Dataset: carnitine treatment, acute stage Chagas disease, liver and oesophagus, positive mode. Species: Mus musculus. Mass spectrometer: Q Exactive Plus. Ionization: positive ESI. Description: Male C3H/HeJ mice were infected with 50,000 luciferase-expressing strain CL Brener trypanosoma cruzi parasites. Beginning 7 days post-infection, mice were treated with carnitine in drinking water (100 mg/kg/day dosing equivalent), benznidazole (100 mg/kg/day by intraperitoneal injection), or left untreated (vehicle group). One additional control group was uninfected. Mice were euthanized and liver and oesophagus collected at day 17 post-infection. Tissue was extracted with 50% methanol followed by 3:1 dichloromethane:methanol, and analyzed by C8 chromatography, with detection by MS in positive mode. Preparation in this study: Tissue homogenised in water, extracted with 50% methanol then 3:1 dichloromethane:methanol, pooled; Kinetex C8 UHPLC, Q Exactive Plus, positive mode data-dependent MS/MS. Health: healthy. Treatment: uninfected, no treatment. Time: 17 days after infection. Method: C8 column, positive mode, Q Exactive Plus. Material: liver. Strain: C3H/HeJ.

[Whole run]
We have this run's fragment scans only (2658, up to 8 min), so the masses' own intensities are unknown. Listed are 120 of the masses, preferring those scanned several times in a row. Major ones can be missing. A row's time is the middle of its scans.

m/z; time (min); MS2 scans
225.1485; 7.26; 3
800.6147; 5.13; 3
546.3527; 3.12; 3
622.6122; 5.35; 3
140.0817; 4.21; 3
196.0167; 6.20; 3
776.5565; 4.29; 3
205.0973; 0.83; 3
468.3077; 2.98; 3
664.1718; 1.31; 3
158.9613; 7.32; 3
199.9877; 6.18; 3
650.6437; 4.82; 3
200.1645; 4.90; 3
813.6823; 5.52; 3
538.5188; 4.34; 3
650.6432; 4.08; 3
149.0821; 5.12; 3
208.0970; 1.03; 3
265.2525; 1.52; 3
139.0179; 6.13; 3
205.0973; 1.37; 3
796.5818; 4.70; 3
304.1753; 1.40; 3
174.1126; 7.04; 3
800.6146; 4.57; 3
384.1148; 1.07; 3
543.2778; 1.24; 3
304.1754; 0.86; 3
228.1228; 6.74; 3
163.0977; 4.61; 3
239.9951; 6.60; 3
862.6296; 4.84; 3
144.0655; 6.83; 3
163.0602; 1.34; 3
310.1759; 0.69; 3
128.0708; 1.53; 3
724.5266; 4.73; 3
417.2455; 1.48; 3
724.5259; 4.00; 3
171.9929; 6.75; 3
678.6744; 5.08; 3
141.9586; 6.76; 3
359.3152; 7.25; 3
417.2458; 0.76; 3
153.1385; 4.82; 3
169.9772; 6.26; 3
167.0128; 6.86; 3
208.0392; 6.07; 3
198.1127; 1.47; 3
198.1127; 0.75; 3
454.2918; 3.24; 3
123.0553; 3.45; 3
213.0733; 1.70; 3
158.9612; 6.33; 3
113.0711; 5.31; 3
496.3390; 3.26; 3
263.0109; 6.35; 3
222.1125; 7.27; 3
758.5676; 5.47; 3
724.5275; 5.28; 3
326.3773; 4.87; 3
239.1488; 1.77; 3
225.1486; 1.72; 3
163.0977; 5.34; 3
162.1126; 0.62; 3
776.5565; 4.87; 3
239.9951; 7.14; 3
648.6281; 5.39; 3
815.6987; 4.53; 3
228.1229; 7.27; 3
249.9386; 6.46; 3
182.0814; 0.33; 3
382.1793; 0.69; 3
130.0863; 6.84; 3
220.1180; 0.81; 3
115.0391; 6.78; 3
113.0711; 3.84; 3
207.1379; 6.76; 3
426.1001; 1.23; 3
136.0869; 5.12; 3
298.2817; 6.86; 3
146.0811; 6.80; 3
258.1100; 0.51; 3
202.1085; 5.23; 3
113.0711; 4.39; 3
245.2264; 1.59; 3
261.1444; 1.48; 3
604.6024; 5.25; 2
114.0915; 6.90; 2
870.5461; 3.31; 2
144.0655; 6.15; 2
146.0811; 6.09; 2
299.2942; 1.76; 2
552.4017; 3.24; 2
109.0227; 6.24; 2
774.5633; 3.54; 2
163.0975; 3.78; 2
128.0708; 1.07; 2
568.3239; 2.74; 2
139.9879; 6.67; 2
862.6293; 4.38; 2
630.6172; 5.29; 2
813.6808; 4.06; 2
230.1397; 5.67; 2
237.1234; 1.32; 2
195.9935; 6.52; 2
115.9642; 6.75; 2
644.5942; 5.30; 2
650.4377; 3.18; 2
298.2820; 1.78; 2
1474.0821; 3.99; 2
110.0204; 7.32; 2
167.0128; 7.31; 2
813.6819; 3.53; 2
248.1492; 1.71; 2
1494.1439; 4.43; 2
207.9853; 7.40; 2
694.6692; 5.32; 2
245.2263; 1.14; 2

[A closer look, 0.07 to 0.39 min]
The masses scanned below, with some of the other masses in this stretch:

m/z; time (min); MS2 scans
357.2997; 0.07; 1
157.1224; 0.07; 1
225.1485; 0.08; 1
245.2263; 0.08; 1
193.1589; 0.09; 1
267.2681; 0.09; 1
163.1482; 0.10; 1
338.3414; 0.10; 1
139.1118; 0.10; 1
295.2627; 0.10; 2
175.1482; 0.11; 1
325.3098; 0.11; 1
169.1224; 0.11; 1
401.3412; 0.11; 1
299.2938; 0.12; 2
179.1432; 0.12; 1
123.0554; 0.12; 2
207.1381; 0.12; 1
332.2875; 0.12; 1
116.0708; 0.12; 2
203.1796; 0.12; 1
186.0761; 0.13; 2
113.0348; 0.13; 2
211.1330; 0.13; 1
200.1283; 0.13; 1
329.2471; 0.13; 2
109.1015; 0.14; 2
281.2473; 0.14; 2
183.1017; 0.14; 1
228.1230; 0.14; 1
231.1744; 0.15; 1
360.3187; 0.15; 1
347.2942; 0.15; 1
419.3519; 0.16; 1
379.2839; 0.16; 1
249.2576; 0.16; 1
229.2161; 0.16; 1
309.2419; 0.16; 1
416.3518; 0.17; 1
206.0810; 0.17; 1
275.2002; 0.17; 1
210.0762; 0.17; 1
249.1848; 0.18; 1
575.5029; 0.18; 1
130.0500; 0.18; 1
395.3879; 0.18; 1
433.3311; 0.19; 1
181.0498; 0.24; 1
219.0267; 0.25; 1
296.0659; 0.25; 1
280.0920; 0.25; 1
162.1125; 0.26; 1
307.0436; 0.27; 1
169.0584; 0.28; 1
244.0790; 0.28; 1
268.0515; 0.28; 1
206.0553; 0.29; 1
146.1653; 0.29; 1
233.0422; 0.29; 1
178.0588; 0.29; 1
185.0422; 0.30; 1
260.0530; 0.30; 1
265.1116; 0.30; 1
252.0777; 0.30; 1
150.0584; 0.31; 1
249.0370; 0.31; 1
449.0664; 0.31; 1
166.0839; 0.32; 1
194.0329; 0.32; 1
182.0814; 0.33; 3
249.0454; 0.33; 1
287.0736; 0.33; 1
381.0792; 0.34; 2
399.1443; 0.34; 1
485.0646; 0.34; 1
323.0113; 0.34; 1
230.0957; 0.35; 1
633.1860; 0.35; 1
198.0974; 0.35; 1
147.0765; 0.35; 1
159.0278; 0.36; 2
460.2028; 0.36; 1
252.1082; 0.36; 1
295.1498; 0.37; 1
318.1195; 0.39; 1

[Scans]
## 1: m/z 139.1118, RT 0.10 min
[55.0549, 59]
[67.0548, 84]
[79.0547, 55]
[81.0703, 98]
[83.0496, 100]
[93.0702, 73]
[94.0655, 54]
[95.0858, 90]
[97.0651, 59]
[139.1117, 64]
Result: Precursor loses C3H6 to 97.0651, C2H6O to 93.0702, C4H8 to 83.0496. By mass alone: 97.0651 C6H9O+, 95.0858 C7H11+, 94.0655 C6H8N+, 93.0702 C7H9+, 83.0496 C5H7O+, 81.0703 C6H9+, 79.0547 C6H7+, 67.0548 C5H7+, 55.0549 C4H7+.

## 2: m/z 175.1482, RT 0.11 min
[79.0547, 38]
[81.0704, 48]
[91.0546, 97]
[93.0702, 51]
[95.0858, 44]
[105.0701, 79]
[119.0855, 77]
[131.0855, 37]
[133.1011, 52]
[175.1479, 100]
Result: Precursor loses C3H6 to 133.1011, C4H8 to 119.0855. By mass alone: 133.1011 C10H13+, 131.0855 C10H11+, 119.0855 C9H11+, 105.0701 C8H9+, 95.0858 C7H11+, 93.0702 C7H9+, 91.0546 C7H7+, 81.0704 C6H9+, 79.0547 C6H7+. Commonly read as 91.0546 (benzyl or tropylium), though other structures fit.

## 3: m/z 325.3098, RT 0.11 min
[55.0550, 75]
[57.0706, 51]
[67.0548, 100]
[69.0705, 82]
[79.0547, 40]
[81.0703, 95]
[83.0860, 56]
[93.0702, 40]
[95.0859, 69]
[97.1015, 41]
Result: Ion formula C21H41O2+; adduct and structure open. Confidence 0.95.
Assigned peaks:
55.0550: C4H7+
57.0706: C4H9+
67.0548: C5H7+
69.0705: C5H9+
79.0547: C6H7+
81.0703: C6H9+
83.0860: C6H11+
93.0702: C7H9+
95.0859: C7H11+
97.1015: C7H13+

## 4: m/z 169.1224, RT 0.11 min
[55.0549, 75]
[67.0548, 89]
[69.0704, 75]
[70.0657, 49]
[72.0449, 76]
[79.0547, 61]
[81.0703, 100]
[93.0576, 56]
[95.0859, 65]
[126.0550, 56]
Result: By mass alone: 95.0859 C7H11+, 81.0703 C6H9+, 79.0547 C6H7+, 69.0704 C5H9+, 67.0548 C5H7+, 55.0549 C4H7+.

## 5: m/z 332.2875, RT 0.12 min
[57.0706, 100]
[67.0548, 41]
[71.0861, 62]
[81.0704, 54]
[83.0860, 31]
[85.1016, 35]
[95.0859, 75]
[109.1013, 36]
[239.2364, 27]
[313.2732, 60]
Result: Best ion formula, uncertain: C19H39O4+. What was isolated is the M+1 isotope of that ion. Confidence 0.62.

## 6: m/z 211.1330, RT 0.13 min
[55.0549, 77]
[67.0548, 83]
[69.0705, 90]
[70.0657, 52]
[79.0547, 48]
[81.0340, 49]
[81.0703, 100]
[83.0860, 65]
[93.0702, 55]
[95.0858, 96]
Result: By mass alone: 95.0858 C7H11+, 93.0702 C7H9+, 83.0860 C6H11+, 81.0703 C6H9+, 81.0340 C5H5O+, 79.0547 C6H7+, 69.0705 C5H9+, 67.0548 C5H7+, 55.0549 C4H7+.

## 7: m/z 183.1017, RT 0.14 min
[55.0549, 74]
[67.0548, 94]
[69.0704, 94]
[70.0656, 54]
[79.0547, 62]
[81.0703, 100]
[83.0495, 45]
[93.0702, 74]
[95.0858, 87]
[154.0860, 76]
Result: By mass alone: 95.0858 C7H11+, 93.0702 C7H9+, 83.0495 C5H7O+, 81.0703 C6H9+, 79.0547 C6H7+, 69.0704 C5H9+, 67.0548 C5H7+, 55.0549 C4H7+.

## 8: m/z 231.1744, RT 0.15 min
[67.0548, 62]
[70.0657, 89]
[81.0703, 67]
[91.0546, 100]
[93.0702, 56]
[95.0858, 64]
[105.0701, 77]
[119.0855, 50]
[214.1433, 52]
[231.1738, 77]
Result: By mass alone: 119.0855 C9H11+, 105.0701 C8H9+, 95.0858 C7H11+, 93.0702 C7H9+, 91.0546 C7H7+, 81.0703 C6H9+, 67.0548 C5H7+. Commonly read as 91.0546 (benzyl or tropylium), though other structures fit.

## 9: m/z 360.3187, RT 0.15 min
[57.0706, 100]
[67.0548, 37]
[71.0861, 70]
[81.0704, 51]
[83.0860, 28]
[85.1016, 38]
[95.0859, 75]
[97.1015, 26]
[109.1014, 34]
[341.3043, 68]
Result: A weak lead: MG 18:0, C21H42O4, [M+H]+. What was isolated is the M+1 isotope of that ion. Confidence 0.62.

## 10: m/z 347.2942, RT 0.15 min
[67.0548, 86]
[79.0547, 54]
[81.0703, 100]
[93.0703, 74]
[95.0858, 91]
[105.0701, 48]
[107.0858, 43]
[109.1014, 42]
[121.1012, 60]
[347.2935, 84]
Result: Likely the lipid FA 23:4 (C23H38O2, [M+H]+). Confidence 0.72.
Assigned peaks:
67.0548: C5H7+
79.0547: C6H7+
81.0703: C6H9+
93.0703: C7H9+
95.0858: C7H11+
105.0701: C8H9+
107.0858: C8H11+
109.1014: C8H13+
121.1012: C9H13+
347.2935: C23H39O2+ (precursor)

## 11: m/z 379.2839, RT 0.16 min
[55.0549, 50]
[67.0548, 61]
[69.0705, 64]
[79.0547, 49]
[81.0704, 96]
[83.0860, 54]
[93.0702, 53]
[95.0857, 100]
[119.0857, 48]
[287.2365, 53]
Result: Best ion formula, uncertain: C23H39O4+.
Assigned peaks:
55.0549: C4H7+
67.0548: C5H7+
69.0705: C5H9+
79.0547: C6H7+
81.0704: C6H9+
83.0860: C6H11+
93.0702: C7H9+
95.0857: C7H11+
119.0857: C9H11+
287.2365: C20H31O+ loss of C3H8O3

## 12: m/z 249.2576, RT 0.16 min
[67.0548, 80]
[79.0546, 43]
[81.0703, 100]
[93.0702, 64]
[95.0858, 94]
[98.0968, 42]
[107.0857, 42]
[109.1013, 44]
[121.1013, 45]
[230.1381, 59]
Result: By mass alone: 121.1013 C9H13+, 109.1013 C8H13+, 107.0857 C8H11+, 95.0858 C7H11+, 93.0702 C7H9+, 81.0703 C6H9+, 79.0546 C6H7+, 67.0548 C5H7+.

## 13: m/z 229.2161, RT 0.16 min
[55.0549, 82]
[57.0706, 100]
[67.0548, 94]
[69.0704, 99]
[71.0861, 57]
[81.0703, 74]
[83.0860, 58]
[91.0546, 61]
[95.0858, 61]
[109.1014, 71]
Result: By mass alone: 83.0860 C6H11+, 71.0861 C5H11+, 69.0704 C5H9+, 57.0706 C4H9+, 55.0549 C4H7+.

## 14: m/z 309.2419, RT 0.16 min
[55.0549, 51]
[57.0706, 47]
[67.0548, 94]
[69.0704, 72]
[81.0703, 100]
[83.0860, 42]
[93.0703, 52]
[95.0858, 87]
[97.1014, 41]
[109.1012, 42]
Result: A weak lead: FA 18:3;O methyl ester, C19H32O3, [M+H]+. Confidence 0.62.
Assigned peaks:
55.0549: C4H7+
57.0706: C4H9+
67.0548: C5H7+
69.0704: C5H9+
81.0703: C6H9+
83.0860: C6H11+
93.0703: C7H9+
95.0858: C7H11+
97.1014: C7H13+
109.1012: C8H13+

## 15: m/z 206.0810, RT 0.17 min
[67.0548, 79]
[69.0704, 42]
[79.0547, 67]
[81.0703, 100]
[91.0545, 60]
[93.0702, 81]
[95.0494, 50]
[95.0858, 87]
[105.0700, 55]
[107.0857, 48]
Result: Best ion formula, uncertain: C11H12NO3+. The call may need more than this one scan. Confidence 0.81.
Assigned peaks:
67.0548: C5H7+
69.0704: C5H9+
79.0547: C6H7+
81.0703: C6H9+
91.0545: C7H7+
93.0702: C7H9+
95.0494: C6H7O+
105.0700: C8H9+
107.0857: C8H11+ loss of C3HNO3

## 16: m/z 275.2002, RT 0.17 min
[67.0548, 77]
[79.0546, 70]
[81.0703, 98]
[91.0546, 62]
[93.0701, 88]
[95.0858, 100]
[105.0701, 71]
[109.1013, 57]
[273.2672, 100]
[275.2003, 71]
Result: Ion formula C18H27O2+; adduct and structure open. Confidence 1.00.
Assigned peaks:
67.0548: C5H7+
79.0546: C6H7+
81.0703: C6H9+
91.0546: C7H7+
93.0701: C7H9+
95.0858: C7H11+
105.0701: C8H9+
109.1013: C8H13+
275.2003: C18H27O2+ (precursor)

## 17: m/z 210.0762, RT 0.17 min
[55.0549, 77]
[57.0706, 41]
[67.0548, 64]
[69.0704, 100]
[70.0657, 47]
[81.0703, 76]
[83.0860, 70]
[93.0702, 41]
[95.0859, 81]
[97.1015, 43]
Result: Formula candidates: C10H12NO4+ 0.86. Under C10H12NO4+: fragments: 95.0859 C7H11+, 93.0702 C7H9+, 81.0703 C6H9+, 70.0657 C4H8N+, 69.0704 C5H9+, 67.0548 C5H7+, 57.0706 C4H9+, 55.0549 C4H7+.

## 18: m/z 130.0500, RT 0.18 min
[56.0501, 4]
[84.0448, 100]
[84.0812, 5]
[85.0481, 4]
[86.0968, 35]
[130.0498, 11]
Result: [M+H]+ of C5H7NO3; probably Pyroglutamic acid, O=C1CCC(C(=O)O)N1 or a near isomer. Confidence 0.77. Class: Carboxylic acids and derivatives.
Assigned peaks:
84.0448: C4H6NO+ loss of CH2O2
130.0498: C5H8NO3+ (precursor)
Possible structures for C5H7NO3 [M+H]+ (probability):
0.39 Pyroglutamic acid, O=C1CCC(C(=O)O)N1
0.03 4-hydroxy-2,3-dihydro-1H-pyrrole-2-carboxylic acid, O=C(O)C1CC(O)=CN1
0.58 other

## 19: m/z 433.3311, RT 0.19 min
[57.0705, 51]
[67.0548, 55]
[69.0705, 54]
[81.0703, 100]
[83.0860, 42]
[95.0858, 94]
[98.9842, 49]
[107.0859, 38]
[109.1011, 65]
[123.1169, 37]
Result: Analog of Methyl Deoxycholate (COC(=O)CCC(C)C1CCC2C3CCC4CC(O)CCC4(C)C3CC(O)C12C); mass difference +26.0157, +C2H2. Ion C27H45O4+, neutral C27H44O4. The scaffold is a hypothesis.
Assigned peaks:
57.0705: C4H9+
67.0548: C5H7+
69.0705: C5H9+
81.0703: C6H9+
83.0860: C6H11+
95.0858: C7H11+
107.0859: C8H11+
109.1011: C8H13+
123.1169: C9H15+

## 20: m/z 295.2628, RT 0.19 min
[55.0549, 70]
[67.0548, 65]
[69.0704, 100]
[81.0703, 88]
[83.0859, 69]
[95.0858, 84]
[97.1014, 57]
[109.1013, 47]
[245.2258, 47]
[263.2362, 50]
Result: A weak lead: FA 18:1;O methyl ester, C19H36O3, [M+H-H2O]+. Confidence 0.66.
Assigned peaks:
55.0549: C4H7+
67.0548: C5H7+
69.0704: C5H9+
81.0703: C6H9+
83.0859: C6H11+
95.0858: C7H11+
97.1014: C7H13+
109.1013: C8H13+
245.2258: C18H29+
263.2362: C18H31O+ loss of CH4O

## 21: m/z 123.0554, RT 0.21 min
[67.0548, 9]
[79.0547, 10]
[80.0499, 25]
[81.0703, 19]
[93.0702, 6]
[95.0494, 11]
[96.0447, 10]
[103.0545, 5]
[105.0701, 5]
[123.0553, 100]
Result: [M+H]+ of C6H6N2O, probably Nicotinamide, NC(=O)c1cccnc1.

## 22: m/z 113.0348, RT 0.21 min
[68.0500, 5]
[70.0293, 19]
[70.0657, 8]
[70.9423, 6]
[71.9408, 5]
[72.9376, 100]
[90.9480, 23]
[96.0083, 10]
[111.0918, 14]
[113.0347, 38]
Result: Ion formula C4H5N2O2+; adduct and structure open. This scan alone may not settle the call. Some main peaks are unassigned, so the spectrum may be mixed.

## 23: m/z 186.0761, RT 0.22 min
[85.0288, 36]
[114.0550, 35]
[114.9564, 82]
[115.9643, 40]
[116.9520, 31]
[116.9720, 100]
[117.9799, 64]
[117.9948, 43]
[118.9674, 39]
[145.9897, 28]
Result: Ion formula C8H12NO4+; adduct and structure open. This scan alone may not settle the call. Some main peaks are unassigned, so the spectrum may be mixed.

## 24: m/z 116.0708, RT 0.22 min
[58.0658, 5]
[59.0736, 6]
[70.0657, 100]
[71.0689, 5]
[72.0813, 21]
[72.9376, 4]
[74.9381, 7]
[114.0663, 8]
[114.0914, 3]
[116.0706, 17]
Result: [M+H]+ of C5H9NO2; best candidate, uncertain: Proline, O=C(O)C1CCCN1. Confidence 0.67.
Assigned peaks:
58.0658: C3H8N+ loss of C2H2O2
70.0657: C4H8N+ loss of CH2O2
72.0813: C4H10N+ loss of CO2
116.0706: C5H10NO2+ (precursor)
Possible structures for C5H9NO2 [M+H]+ (probability):
0.67 Proline, O=C(O)C1CCCN1
0.04 2-imino-3-methylbutanoic acid, CC(C)C(=N)C(=O)O
0.03 2-(prop-1-enylamino)acetic acid, CC=CNCC(=O)O
0.26 other

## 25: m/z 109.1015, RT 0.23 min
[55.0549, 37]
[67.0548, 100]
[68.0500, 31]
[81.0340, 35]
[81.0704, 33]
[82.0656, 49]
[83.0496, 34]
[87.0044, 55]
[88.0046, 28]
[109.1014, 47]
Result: Ion formula C8H13+; adduct and structure open. This scan alone may not settle the call.

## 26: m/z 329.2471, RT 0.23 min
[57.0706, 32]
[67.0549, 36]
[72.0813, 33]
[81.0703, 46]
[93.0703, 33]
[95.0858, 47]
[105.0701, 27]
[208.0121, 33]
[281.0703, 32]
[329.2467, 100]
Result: By mass alone: 105.0701 C8H9+, 95.0858 C7H11+, 93.0703 C7H9+, 81.0703 C6H9+, 72.0813 C4H10N+, 67.0549 C5H7+, 57.0706 C4H9+.

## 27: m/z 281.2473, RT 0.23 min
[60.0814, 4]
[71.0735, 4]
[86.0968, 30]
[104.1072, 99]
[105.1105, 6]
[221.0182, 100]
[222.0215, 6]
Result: No confident match or formula.

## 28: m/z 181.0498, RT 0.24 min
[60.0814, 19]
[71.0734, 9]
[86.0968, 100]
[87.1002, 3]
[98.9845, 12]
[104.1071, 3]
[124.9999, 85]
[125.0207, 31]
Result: Unknown.

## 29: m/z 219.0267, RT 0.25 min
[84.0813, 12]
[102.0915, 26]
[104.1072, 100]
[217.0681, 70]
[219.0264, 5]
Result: No annotation.

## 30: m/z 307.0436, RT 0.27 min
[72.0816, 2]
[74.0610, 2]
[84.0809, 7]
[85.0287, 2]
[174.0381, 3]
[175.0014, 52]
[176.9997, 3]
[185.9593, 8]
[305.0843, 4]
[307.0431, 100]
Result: [M+K]+ of C10H12N4O5, probably Inosine, O=c1nc[nH]c2c1ncn2C1OC(CO)C(O)C1O. This ion alone may not settle the call. Confidence 0.71.
Assigned peaks:
84.0809: C5H10N+
175.0014: C5H4KN4O+
307.0431: C10H12KN4O5+ (precursor)

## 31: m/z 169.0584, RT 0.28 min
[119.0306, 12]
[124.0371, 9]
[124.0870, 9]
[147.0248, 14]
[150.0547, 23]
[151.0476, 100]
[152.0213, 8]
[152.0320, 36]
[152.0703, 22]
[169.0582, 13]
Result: [M+Na]+ of C5H10N2O3, probably Glutamine, NC(=O)CCC(N)C(=O)O. Confidence 0.78.
Assigned peaks:
124.0371: C4H7NNaO2+ loss of CH3NO
151.0476: C5H8N2NaO2+ loss of H2O
152.0320: C5H7NNaO3+ loss of NH3
169.0582: C5H10N2NaO3+ (precursor)
Possible structures for C5H10N2O3 [M+Na]+ (probability):
0.78 Glutamine, NC(=O)CCC(N)C(=O)O
0.22 other

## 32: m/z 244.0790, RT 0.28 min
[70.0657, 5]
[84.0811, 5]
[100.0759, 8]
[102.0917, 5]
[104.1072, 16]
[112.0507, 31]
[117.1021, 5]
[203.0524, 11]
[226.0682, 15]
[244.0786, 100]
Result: Likely formula C8H15NO6 ([M+Na]+, ion C8H15NNaO6+). Confidence 0.93.
Assigned peaks:
70.0657: C4H8N+
84.0811: C5H10N+
100.0759: C5H10NO+
102.0917: C5H12NO+
104.1072: C5H14NO+
203.0524: C6H12NaO6+ loss of C2H3N
226.0682: C8H13NNaO5+ loss of H2O
244.0786: C8H15NNaO6+ (precursor)
Possible structures for C8H15NO6 [M+Na]+ (probability):
0.08 N-acetylglucosamine, CC(=O)NC1C(O)OC(CO)C(O)C1O
0.07 N-Acetyl-D-Mannosamine, CC(=O)NC(C=O)C(O)C(O)C(O)CO
0.85 other

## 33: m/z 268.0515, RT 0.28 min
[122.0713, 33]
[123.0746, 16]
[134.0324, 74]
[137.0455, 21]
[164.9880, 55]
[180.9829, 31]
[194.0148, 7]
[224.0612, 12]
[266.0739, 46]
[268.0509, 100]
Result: Ion formula C9H15KN3O2S+; adduct and structure open. This ion alone may not settle the call.

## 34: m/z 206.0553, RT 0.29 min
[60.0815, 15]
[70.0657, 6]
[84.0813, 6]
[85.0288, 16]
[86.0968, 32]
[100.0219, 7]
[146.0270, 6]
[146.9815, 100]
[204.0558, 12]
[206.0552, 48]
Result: [M+Na]+ of C5H14NO4P; best candidate, uncertain: Phosphocholine, C[N+](C)(C)CCOP(=O)([O-])O. Confidence 0.69.
Assigned peaks:
60.0815: C3H10N+
70.0657: C4H8N+
84.0813: C5H10N+
86.0968: C5H12N+
146.9815: C2H5NaO4P+ loss of C3H9N
206.0552: C5H14NNaO4P+ (precursor)
Possible structures for C5H14NO4P [M+Na]+ (probability):
0.69 Phosphocholine, C[N+](C)(C)CCOP(=O)([O-])O
0.31 other

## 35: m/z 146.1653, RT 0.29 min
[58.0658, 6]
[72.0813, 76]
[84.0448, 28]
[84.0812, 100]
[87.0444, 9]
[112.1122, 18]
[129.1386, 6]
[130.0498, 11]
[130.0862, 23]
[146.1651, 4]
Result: Ion formula C7H20N3+; adduct and structure open. Some main peaks are unassigned, so the spectrum may be mixed.

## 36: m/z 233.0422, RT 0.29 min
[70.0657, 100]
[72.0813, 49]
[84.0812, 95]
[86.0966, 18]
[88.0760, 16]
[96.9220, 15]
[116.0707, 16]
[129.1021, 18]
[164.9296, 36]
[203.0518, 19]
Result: By mass alone: 116.0707 C5H10NO2+, 88.0760 C4H10NO+, 84.0812 C5H10N+, 72.0813 C4H10N+, 70.0657 C4H8N+. Commonly read as 84.0812 (lysine or pipecolate immonium), 70.0657 (proline immonium), though other structures fit.

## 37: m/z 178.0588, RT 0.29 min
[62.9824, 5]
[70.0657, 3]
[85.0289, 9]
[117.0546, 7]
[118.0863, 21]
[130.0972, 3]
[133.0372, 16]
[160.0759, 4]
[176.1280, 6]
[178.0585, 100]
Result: Best ion formula, uncertain: C6H9N3NaO2+.

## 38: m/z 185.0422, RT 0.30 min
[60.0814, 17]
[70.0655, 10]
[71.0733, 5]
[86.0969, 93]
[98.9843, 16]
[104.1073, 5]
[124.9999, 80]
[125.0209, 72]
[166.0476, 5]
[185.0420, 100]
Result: Precursor loses C2H4O2 to 125.0209.

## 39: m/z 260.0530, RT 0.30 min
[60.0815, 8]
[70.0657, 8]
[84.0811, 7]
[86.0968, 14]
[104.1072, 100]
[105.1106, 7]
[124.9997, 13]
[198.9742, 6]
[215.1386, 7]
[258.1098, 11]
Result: Appears at about the same time as scan 32, and the two masses fit one molecule, C8H15NO6, as [M+Na]+ there and [M+K]+ here. Going by this scan only: By mass alone: 104.1072 C5H14NO+, 70.0657 C4H8N+, 60.0815 C3H10N+. Commonly read as 104.1072 (choline), though other structures fit. Formula candidates: C6H15NO8P+ 0.26.

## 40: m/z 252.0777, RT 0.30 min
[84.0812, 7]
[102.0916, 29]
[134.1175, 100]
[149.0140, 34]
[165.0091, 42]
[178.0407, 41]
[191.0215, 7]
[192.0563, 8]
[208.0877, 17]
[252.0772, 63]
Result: Ion formula C9H15N3NaO2S+; adduct and structure open. Confidence 0.97. Class: Carboxylic acids and derivatives. This ion alone may not settle the call.
Assigned peaks:
84.0812: C5H10N+
102.0916: C5H12NO+
149.0140: C5H6N2NaS+
165.0091: C5H6N2NaOS+ loss of C4H9NO
178.0407: C6H9N3NaS+ loss of C3H6O2
192.0563: C7H11N3NaS+ loss of C2H4O2
208.0877: C8H15N3NaS+ loss of CO2
252.0772: C9H15N3NaO2S+ (precursor)

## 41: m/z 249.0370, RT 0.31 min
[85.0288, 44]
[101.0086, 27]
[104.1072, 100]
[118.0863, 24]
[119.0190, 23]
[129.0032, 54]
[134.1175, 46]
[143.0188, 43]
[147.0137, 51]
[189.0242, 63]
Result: By mass alone: 85.0288 C4H5O2+.

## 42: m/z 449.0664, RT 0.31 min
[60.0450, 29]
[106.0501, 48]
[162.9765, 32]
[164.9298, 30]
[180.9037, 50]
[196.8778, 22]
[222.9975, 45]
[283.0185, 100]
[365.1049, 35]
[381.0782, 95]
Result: By mass alone: 106.0501 C3H8NO3+, 60.0450 C2H6NO+.

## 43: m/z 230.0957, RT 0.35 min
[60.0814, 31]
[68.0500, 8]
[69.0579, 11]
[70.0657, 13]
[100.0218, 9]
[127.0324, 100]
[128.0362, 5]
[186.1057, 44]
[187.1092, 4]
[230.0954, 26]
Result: C9H15N3O2S, seen as [M+H]+. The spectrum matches Ergothioneine, c1(=S)[nH]cc(CC(C(=O)[O-])[N+](C)(C)C)[nH]1 (MSI level 2).
Assigned peaks:
60.0814: C3H10N+ protonated trimethylamine
68.0500: C4H6N+
100.0218: C4H6NS+
127.0324: C5H7N2S+
186.1057: C8H16N3S+ loss of CO2
230.0954: C9H16N3O2S+ (precursor)

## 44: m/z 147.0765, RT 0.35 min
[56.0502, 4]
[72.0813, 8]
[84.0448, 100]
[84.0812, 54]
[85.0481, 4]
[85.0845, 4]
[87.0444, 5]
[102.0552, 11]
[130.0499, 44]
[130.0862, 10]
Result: Elutes with scan 31, and together they fit one molecule, C5H10N2O3, as [M+Na]+ there and [M+H]+ here. [M+H]+ of C5H10N2O3, probably Glutamine, NC(=O)CCC(N)C(=O)O. Confidence 0.89.
Assigned peaks:
72.0813: C4H10N+ loss of CHNO3
84.0448: C4H6NO+ loss of CH5NO2
87.0444: C4H7O2+ loss of CH4N2O
102.0552: C4H8NO2+ loss of CH3NO
130.0499: C5H8NO3+ loss of NH3
Possible structures for C5H10N2O3 [M+H]+ (probability):
0.89 Glutamine, NC(=O)CCC(N)C(=O)O
0.11 other

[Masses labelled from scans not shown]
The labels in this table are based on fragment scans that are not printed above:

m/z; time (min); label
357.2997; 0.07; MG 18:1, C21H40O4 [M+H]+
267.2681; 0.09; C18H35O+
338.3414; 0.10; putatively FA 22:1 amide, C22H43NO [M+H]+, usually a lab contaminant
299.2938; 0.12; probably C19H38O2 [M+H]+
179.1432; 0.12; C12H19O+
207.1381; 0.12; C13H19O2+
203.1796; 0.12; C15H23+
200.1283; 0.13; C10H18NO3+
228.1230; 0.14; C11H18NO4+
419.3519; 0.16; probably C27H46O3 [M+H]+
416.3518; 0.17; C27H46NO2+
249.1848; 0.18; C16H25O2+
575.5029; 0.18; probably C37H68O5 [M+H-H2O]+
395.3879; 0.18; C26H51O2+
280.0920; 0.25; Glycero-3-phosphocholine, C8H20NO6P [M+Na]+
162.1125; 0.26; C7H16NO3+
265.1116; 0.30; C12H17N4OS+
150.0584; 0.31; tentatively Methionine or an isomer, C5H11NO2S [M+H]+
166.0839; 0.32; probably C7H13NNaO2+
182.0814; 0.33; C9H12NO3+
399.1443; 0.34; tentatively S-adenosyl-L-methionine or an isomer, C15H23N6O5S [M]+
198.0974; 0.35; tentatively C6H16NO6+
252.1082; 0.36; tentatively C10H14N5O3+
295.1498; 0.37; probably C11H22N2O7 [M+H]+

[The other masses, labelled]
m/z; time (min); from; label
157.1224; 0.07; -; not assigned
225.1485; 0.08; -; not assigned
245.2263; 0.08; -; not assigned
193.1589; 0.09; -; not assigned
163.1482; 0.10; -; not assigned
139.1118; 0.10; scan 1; not assigned
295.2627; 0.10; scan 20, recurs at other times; tentatively FA 18:1;O methyl ester, C19H36O3 [M+H-H2O]+ (perhaps background, or a peak's tail)
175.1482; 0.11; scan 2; not assigned
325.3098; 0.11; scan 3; C21H41O2+
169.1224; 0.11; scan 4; not assigned
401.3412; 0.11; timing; probably [M+H-H2O]+ of the molecule that gives 419.3519 (C27H46O3)
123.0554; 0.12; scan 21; likely Nicotinamide, C6H6N2O [M+H]+
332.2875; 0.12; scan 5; perhaps an isotope peak of C19H39O4+
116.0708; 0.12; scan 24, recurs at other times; tentatively Proline, C5H9NO2 [M+H]+ (perhaps background, or a peak's tail)
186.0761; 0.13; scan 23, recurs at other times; probably C8H12NO4+ (the spectrum may be mixed) (perhaps background, or a peak's tail)
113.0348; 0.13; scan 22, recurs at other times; probably C4H5N2O2+ (the spectrum may be mixed) (perhaps background, or a peak's tail)
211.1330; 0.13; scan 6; not assigned
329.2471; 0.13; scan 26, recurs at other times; not assigned (perhaps background, or a peak's tail)
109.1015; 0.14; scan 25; probably C8H13+
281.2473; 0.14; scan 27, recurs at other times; not assigned (perhaps background, or a peak's tail)
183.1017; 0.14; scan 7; not assigned
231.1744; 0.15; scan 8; not assigned
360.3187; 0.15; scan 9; perhaps an isotope peak of C21H43O4+
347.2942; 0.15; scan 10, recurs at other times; likely FA 23:4, C23H38O2 [M+H]+ (perhaps background, or a peak's tail)
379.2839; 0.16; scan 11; tentatively C23H39O4+
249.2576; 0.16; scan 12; not assigned
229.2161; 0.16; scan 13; not assigned
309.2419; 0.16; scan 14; tentatively FA 18:3;O methyl ester, C19H32O3 [M+H]+
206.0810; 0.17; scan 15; tentatively C11H12NO3+
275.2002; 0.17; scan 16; C18H27O2+
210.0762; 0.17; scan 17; not assigned
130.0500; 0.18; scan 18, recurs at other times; likely Pyroglutamic acid or an isomer, C5H7NO3 [M+H]+ (perhaps background, or a peak's tail)
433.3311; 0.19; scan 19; C27H45O4+
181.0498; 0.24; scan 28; not assigned
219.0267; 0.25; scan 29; not assigned
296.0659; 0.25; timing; probably [M+K]+ of the molecule that gives 280.0920 (Glycero-3-phosphocholine)
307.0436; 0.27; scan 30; likely Inosine, C10H12N4O5 [M+K]+
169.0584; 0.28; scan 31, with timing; probably [M+Na]+ of the molecule that gives 147.0765 (likely Glutamine)
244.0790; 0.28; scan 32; probably C8H15NO6 [M+Na]+
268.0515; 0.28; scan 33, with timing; probably [M+K]+ of the molecule that gives 230.0957 (putatively Ergothioneine)
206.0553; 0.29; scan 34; tentatively Phosphocholine, C5H14NO4P [M+Na]+
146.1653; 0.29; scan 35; probably C7H20N3+ (the spectrum may be mixed)
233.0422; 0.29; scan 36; not assigned
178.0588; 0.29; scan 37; tentatively C6H9N3NaO2+
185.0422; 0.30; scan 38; not assigned
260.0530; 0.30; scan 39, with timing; probably [M+K]+ of the molecule that gives 244.0790 (C8H15NO6)
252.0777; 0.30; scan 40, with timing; probably [M+Na]+ of the molecule that gives 230.0957 (putatively Ergothioneine)
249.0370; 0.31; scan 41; not assigned
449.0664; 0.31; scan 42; not assigned
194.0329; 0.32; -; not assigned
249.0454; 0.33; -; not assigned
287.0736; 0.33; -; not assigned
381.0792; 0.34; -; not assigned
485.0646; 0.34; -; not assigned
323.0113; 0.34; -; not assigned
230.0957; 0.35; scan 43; putatively Ergothioneine, C9H15N3O2S [M+H]+
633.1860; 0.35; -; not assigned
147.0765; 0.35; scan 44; likely Glutamine, C5H10N2O3 [M+H]+
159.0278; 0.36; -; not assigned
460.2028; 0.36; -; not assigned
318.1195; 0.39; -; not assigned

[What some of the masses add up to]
- At 0.16 min, 2 masses probably come from one molecule, C27H46O3: 419.3519 [M+H]+ and 401.3412 [M+H-H2O]+.
- At 0.25 min, 2 masses probably come from one molecule, Glycero-3-phosphocholine (C8H20NO6P): 280.0920 [M+Na]+ and 296.0659 [M+K]+.
- At 0.28 min, 2 masses probably come from one molecule, C8H15NO6: 244.0790 [M+Na]+ and 260.0530 [M+K]+.
- At 0.35 min, 3 masses probably come from one molecule, putatively Ergothioneine (C9H15N3O2S): 230.0957 [M+H]+, 252.0777 [M+Na]+ and 268.0515 [M+K]+.
- At 0.35 min, 2 masses probably come from one molecule, likely Glutamine (C5H10N2O3): 147.0765 [M+H]+ and 169.0584 [M+Na]+.